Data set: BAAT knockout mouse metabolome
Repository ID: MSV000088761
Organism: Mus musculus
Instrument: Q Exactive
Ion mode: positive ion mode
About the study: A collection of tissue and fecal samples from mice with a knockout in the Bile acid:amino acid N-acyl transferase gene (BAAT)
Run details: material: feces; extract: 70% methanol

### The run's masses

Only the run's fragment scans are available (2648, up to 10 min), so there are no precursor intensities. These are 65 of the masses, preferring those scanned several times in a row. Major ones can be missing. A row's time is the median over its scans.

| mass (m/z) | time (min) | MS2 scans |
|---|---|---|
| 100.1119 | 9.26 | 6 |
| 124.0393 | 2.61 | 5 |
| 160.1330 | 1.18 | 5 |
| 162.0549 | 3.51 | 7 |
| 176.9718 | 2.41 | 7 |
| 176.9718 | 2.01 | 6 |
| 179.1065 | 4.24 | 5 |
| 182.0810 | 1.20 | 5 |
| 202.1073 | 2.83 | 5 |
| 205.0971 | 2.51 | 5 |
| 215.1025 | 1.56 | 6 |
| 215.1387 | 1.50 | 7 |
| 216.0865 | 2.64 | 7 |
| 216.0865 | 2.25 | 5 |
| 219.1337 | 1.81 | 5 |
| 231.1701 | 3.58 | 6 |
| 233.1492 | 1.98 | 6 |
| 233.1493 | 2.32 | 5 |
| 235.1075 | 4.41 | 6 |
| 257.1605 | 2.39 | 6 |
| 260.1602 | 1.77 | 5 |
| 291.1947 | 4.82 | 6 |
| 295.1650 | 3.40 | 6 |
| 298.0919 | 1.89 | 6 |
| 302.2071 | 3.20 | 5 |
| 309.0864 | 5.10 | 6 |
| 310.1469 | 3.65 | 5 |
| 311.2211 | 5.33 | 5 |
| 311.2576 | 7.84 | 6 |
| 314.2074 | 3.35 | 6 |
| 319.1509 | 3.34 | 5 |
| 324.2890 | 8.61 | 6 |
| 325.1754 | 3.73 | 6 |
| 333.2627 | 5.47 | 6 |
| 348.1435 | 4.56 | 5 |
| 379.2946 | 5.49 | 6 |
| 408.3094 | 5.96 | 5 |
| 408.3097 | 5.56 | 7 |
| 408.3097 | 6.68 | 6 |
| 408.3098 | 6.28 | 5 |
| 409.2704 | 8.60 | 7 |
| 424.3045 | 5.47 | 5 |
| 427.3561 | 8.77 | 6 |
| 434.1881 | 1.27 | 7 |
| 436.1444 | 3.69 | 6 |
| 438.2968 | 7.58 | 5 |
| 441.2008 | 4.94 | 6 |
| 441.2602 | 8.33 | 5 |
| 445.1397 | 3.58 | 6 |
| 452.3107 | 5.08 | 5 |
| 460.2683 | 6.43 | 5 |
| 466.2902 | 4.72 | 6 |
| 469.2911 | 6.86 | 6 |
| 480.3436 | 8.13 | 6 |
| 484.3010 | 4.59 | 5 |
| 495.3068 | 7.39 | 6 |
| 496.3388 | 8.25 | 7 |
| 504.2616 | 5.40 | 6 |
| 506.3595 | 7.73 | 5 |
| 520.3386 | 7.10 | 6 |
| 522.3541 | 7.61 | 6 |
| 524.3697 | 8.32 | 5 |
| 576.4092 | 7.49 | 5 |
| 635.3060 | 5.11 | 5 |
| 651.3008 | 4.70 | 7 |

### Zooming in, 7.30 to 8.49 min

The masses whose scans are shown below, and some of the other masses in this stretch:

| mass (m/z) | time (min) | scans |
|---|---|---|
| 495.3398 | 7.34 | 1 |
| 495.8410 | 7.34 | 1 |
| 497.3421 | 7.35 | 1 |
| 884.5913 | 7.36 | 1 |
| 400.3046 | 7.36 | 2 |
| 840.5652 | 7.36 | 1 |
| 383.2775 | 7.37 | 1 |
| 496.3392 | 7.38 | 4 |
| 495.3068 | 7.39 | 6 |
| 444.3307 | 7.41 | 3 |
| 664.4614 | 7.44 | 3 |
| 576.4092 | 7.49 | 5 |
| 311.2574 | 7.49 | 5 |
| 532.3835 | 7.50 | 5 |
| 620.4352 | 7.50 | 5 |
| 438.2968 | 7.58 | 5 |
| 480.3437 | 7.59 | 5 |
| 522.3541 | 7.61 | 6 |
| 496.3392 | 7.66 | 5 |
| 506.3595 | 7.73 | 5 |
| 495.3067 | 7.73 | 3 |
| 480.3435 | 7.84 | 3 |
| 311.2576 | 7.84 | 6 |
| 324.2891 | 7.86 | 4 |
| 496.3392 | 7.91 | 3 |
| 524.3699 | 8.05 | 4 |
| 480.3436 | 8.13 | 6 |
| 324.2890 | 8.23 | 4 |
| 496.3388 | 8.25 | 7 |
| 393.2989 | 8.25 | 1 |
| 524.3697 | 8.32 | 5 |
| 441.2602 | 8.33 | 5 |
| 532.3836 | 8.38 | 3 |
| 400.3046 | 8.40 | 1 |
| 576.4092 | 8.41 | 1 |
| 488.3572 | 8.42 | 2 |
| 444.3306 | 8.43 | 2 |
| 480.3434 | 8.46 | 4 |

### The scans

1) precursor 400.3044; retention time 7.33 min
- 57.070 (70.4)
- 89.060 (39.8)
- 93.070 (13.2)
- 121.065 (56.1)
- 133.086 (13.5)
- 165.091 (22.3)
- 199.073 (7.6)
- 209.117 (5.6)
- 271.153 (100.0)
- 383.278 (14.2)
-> [M+NH4]+ of C22H38O5; best candidate, uncertain: Triton X-45(n=4), CC(C)(C)CC(C)(C)c1ccc(OCCOCCOCCOCCO)cc1. Estimated probability 0.57. Likely class: Benzene and substituted derivatives.
Chance of each structure for C22H38O5 [M+NH4]+: 57% Triton X-45(n=4), CC(C)(C)CC(C)(C)c1ccc(OCCOCCOCCOCCO)cc1 | 43% none of these
Peak assignments: 383.278 C22H39O5+ loss of NH3 | 271.153 C14H23O5+ | 209.117 C12H17O3+ | 165.091 C10H13O2+ | 121.065 C8H9O+ | 93.070 C7H9+ | 57.070 C4H9+

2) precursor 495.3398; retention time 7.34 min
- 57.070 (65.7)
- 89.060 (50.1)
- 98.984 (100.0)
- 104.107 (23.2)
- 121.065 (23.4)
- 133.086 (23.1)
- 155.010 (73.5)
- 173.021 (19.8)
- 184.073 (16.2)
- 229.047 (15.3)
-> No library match. Formula: undetermined. Low-mass fragments fit 133.086 C6H13O3+, 121.065 C8H9O+, 104.107 C5H14NO+, 89.060 C4H9O2+, 57.070 C4H9+. Possible markers: 133.086 (polyethylene glycol unit), 104.107 (choline), 89.060 (polyethylene glycol unit).

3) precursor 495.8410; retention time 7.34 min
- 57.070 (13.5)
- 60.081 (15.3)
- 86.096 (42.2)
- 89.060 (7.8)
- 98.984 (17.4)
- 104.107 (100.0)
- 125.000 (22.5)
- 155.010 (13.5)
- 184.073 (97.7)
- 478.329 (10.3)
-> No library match. Formula: undetermined. Low-mass fragments fit 104.107 C5H14NO+, 89.060 C4H9O2+, 86.096 C5H12N+, 60.081 C3H10N+, 57.070 C4H9+. Possible markers: 104.107 (choline).

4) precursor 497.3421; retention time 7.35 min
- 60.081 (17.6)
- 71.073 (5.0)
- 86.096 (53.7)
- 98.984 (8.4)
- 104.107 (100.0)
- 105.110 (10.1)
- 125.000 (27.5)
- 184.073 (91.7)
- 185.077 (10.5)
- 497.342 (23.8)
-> Ion formula C24H51NO7P+; adduct and structure open. Estimated probability 0.98. Likely class: Glycerophospholipids. What was isolated is the M+1 isotope of that ion.

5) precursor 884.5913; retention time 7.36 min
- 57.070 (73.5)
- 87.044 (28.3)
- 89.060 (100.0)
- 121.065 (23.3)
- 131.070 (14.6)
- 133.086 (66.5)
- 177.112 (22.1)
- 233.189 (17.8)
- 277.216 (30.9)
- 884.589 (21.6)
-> [M+NH4]+ of C44H82O16; best candidate, uncertain: CC(C)(C)CC(C)(C)c1ccc(OCCOCCOCCOCCOCCOCCOCCOCCOCCOCCOCCOCCOCCOCCOCCO)cc1. Estimated probability 0.63. Likely class: Benzene and substituted derivatives.
Chance of each structure for C44H82O16 [M+NH4]+: 63% CC(C)(C)CC(C)(C)c1ccc(OCCOCCOCCOCCOCCOCCOCCOCCOCCOCCOCCOCCOCCOCCOCCO)cc1 | 37% none of these
Peak assignments: 884.589 C44H86NO16+ (precursor) | 277.216 C18H29O2+ | 233.189 C16H25O+ | 177.112 C8H17O4+ | 133.086 C6H13O3+ | 131.070 C6H11O3+ | 121.065 C8H9O+ | 89.060 C4H9O2+ | 87.044 C4H7O2+ | 57.070 C4H9+

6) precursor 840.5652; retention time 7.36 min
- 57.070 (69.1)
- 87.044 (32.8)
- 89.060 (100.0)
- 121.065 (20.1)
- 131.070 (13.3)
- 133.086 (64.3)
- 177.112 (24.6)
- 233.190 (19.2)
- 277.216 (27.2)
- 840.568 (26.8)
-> C42H82NO15+; most likely C42H78O15 as [M+NH4]+. No structure assigned. Estimated probability 0.72.
Peak assignments: 840.568 C42H82NO15+ (precursor) | 277.216 C18H29O2+ | 233.190 C16H25O+ | 177.112 C8H17O4+ | 133.086 C6H13O3+ | 131.070 C6H11O3+ | 121.065 C8H9O+ | 89.060 C4H9O2+ | 87.044 C4H7O2+ | 57.070 C4H9+

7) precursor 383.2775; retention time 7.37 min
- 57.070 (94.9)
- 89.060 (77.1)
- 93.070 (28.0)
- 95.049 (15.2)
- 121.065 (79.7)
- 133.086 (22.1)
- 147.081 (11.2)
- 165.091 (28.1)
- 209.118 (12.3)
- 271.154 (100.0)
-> Appears at about the same time as scan 1, and together they fit one molecule, C22H38O5, as [M+NH4]+ there and [M+H]+ here. [M+H]+ of C22H38O5, probably Triton X-45(n=4), CC(C)(C)CC(C)(C)c1ccc(OCCOCCOCCOCCO)cc1. Estimated probability 0.76. Likely class: Benzene and substituted derivatives.
Chance of each structure for C22H38O5 [M+H]+: 76% Triton X-45(n=4), CC(C)(C)CC(C)(C)c1ccc(OCCOCCOCCOCCO)cc1 | 24% none of these
Peak assignments: 271.154 C14H23O5+ | 209.118 C12H17O3+ | 165.091 C10H13O2+ | 147.081 C10H11O+ | 121.065 C8H9O+ | 95.049 C6H7O+ | 93.070 C7H9+ | 57.070 C4H9+

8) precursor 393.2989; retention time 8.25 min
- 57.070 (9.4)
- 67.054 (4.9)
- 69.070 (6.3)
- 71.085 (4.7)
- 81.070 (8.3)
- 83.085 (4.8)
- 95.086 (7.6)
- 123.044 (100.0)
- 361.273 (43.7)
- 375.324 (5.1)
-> C24H41O4+; most likely C24H40O4 as [M+H]+. No structure assigned. Estimated probability 0.90.
Chance of each structure for C24H40O4 [M+H]+: 13% COC(=O)CCCCCCCCCCCCCCCCc1cc(O)cc(O)c1 (in silico) | 87% none of these
Peak assignments: 361.273 C23H37O3+ loss of CH4O | 123.044 C7H7O2+ | 95.086 C7H11+ | 83.085 C6H11+ | 81.070 C6H9+ | 71.085 C5H11+ | 69.070 C5H9+ | 67.054 C5H7+ | 57.070 C4H9+

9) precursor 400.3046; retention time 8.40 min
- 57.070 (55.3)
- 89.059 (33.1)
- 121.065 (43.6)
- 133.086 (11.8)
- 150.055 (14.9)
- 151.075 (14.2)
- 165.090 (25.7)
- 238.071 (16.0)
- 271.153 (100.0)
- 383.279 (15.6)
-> Tentatively Triton X-45(n=4), CC(C)(C)CC(C)(C)c1ccc(OCCOCCOCCOCCO)cc1 or a related isomer (C22H38O5, [M+NH4]+). Estimated probability 0.52. Likely class: Benzene and substituted derivatives.
Chance of each structure for C22H38O5 [M+NH4]+: 44% Triton X-45(n=4), CC(C)(C)CC(C)(C)c1ccc(OCCOCCOCCOCCO)cc1 | 56% none of these
Peak assignments: 383.279 C22H39O5+ loss of NH3 | 271.153 C14H23O5+ | 165.090 C10H13O2+ | 151.075 C9H11O2+ | 150.055 C8H8NO2+ | 121.065 C8H9O+ | 57.070 C4H9+

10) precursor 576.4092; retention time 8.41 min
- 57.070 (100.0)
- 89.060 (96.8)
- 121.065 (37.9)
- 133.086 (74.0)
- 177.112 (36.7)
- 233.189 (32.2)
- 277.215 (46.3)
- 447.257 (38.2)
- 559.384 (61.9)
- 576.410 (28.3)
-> [M+NH4]+ of C30H54O9; best candidate, uncertain: Anapoe-X-114, CC(C)(C)CC(C)(C)c1ccc(OCCOCCOCCOCCOCCOCCOCCOCCO)cc1. Estimated probability 0.53.
Chance of each structure for C30H54O9 [M+NH4]+: 53% Anapoe-X-114, CC(C)(C)CC(C)(C)c1ccc(OCCOCCOCCOCCOCCOCCOCCOCCO)cc1 | 11% CCCCCCCCc1ccc(OCCOCCOCCOCCOCCOCCOCCOCCO)cc1 | 36% none of these
Peak assignments: 576.410 C30H58NO9+ (precursor) | 559.384 C30H55O9+ loss of NH3 | 447.257 C22H39O9+ | 277.215 C18H29O2+ | 233.189 C16H25O+ | 177.112 C8H17O4+ | 133.086 C6H13O3+ | 121.065 C8H9O+ | 89.060 C4H9O2+ | 57.070 C4H9+

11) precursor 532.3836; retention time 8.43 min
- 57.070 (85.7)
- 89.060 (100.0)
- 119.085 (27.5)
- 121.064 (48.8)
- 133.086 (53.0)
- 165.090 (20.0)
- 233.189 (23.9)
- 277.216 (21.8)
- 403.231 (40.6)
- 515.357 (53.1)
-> Tentatively CC(C)(C)CC(C)(C)c1ccc(OCCOCCOCCOCCOCCOCCOCCO)cc1 or a related isomer (C28H50O8, [M+NH4]+). Estimated probability 0.52. Likely class: Benzene and substituted derivatives.
Chance of each structure for C28H50O8 [M+NH4]+: 45% CC(C)(C)CC(C)(C)c1ccc(OCCOCCOCCOCCOCCOCCOCCO)cc1 | 55% none of these
Peak assignments: 515.357 C28H51O8+ loss of NH3 | 403.231 C20H35O8+ | 277.216 C18H29O2+ | 233.189 C16H25O+ | 165.090 C10H13O2+ | 121.064 C8H9O+ | 119.085 C9H11+ | 57.070 C4H9+

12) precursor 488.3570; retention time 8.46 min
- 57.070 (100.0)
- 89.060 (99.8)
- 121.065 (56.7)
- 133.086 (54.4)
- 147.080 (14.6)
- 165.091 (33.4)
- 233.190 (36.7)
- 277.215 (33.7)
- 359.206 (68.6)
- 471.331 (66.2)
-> [M+NH4]+ of C26H46O7, probably CC(C)(C)CC(C)(C)c1ccc(OCCOCCOCCOCCOCCOCCO)cc1. Estimated probability 0.77. Likely class: Benzene and substituted derivatives.
Chance of each structure for C26H46O7 [M+NH4]+: 77% CC(C)(C)CC(C)(C)c1ccc(OCCOCCOCCOCCOCCOCCO)cc1 | 23% none of these
Peak assignments: 471.331 C26H47O7+ loss of NH3 | 359.206 C18H31O7+ | 233.190 C16H25O+ | 165.091 C10H13O2+ | 147.080 C10H11O+ | 121.065 C8H9O+ | 57.070 C4H9+

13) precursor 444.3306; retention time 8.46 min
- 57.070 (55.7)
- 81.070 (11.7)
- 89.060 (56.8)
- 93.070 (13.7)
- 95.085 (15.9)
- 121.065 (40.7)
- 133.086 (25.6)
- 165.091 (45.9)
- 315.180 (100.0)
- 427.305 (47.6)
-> [M+NH4]+ of C24H42O6, probably CC(C)(C)CC(C)(C)c1ccc(OCCOCCOCCOCCOCCO)cc1. Estimated probability 0.74. Likely class: Benzene and substituted derivatives.
Chance of each structure for C24H42O6 [M+NH4]+: 74% CC(C)(C)CC(C)(C)c1ccc(OCCOCCOCCOCCOCCO)cc1 | 26% none of these
Peak assignments: 427.305 C24H43O6+ loss of NH3 | 315.180 C16H27O6+ | 165.091 C10H13O2+ | 121.065 C8H9O+ | 95.085 C7H11+ | 93.070 C7H9+ | 81.070 C6H9+ | 57.070 C4H9+

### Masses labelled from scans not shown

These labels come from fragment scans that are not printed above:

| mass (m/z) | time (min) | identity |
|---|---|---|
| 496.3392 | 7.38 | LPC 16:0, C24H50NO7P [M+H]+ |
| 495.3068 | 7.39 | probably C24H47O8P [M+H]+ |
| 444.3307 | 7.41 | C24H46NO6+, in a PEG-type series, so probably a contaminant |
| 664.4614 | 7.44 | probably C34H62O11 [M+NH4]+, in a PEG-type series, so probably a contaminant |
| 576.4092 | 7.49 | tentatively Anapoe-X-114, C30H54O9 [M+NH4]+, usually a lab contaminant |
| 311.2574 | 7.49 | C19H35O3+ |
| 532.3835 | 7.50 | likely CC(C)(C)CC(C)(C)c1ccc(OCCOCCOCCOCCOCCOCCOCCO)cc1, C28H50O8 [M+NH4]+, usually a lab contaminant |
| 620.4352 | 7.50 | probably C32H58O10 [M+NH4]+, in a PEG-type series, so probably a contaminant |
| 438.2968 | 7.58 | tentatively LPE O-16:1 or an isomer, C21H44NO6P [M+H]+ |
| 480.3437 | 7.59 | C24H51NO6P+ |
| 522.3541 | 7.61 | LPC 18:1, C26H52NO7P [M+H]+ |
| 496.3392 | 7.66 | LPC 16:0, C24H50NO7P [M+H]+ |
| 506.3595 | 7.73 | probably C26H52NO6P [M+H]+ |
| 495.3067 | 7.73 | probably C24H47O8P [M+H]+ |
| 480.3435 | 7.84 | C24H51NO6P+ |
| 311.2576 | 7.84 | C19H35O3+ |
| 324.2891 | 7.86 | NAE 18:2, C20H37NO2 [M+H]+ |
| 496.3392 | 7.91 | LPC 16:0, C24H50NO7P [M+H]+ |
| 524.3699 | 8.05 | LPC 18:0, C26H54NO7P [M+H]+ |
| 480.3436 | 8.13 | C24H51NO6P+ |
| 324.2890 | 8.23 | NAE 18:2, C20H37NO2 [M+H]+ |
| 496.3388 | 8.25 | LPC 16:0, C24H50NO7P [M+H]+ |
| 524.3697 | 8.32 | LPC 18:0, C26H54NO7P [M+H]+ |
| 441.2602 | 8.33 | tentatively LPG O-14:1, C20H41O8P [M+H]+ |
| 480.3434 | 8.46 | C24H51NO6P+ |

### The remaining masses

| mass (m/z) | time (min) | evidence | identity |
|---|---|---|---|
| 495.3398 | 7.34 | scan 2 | no label |
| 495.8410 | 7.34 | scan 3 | no label |
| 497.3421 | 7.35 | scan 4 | perhaps an isotope peak of C24H51NO7P+ |
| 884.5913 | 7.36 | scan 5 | tentatively CC(C)(C)CC(C)(C)c1ccc(OCCOCCOCCOCCOCCOCCOCCOCCOCCOCCOCCOCCOCCOCCOCCO)cc1, C44H82O16 [M+NH4]+, usually a lab contaminant |
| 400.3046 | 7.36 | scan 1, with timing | probably [M+NH4]+ of the molecule that gives 383.2775 (likely Triton X-45(n=4)), usually a lab contaminant |
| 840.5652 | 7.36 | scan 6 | probably C42H78O15 [M+NH4]+, in a PEG-type series, so probably a contaminant |
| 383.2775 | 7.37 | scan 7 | likely Triton X-45(n=4), C22H38O5 [M+H]+, usually a lab contaminant |
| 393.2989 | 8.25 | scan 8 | probably C24H40O4 [M+H]+ |
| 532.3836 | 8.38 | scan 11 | tentatively CC(C)(C)CC(C)(C)c1ccc(OCCOCCOCCOCCOCCOCCOCCO)cc1 or an isomer, C28H50O8 [M+NH4]+, usually a lab contaminant |
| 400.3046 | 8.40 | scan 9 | tentatively Triton X-45(n=4) or an isomer, C22H38O5 [M+NH4]+, usually a lab contaminant |
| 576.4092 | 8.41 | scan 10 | tentatively Anapoe-X-114, C30H54O9 [M+NH4]+, usually a lab contaminant |
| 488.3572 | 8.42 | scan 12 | likely CC(C)(C)CC(C)(C)c1ccc(OCCOCCOCCOCCOCCOCCO)cc1, C26H46O7 [M+NH4]+, usually a lab contaminant |
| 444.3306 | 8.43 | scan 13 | likely CC(C)(C)CC(C)(C)c1ccc(OCCOCCOCCOCCOCCO)cc1, C24H42O6 [M+NH4]+, usually a lab contaminant |

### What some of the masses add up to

- At 7.37 min, 2 masses probably come from one molecule, likely Triton X-45(n=4) (C22H38O5), usually a lab contaminant: 383.2775 [M+H]+ and 400.3046 [M+NH4]+.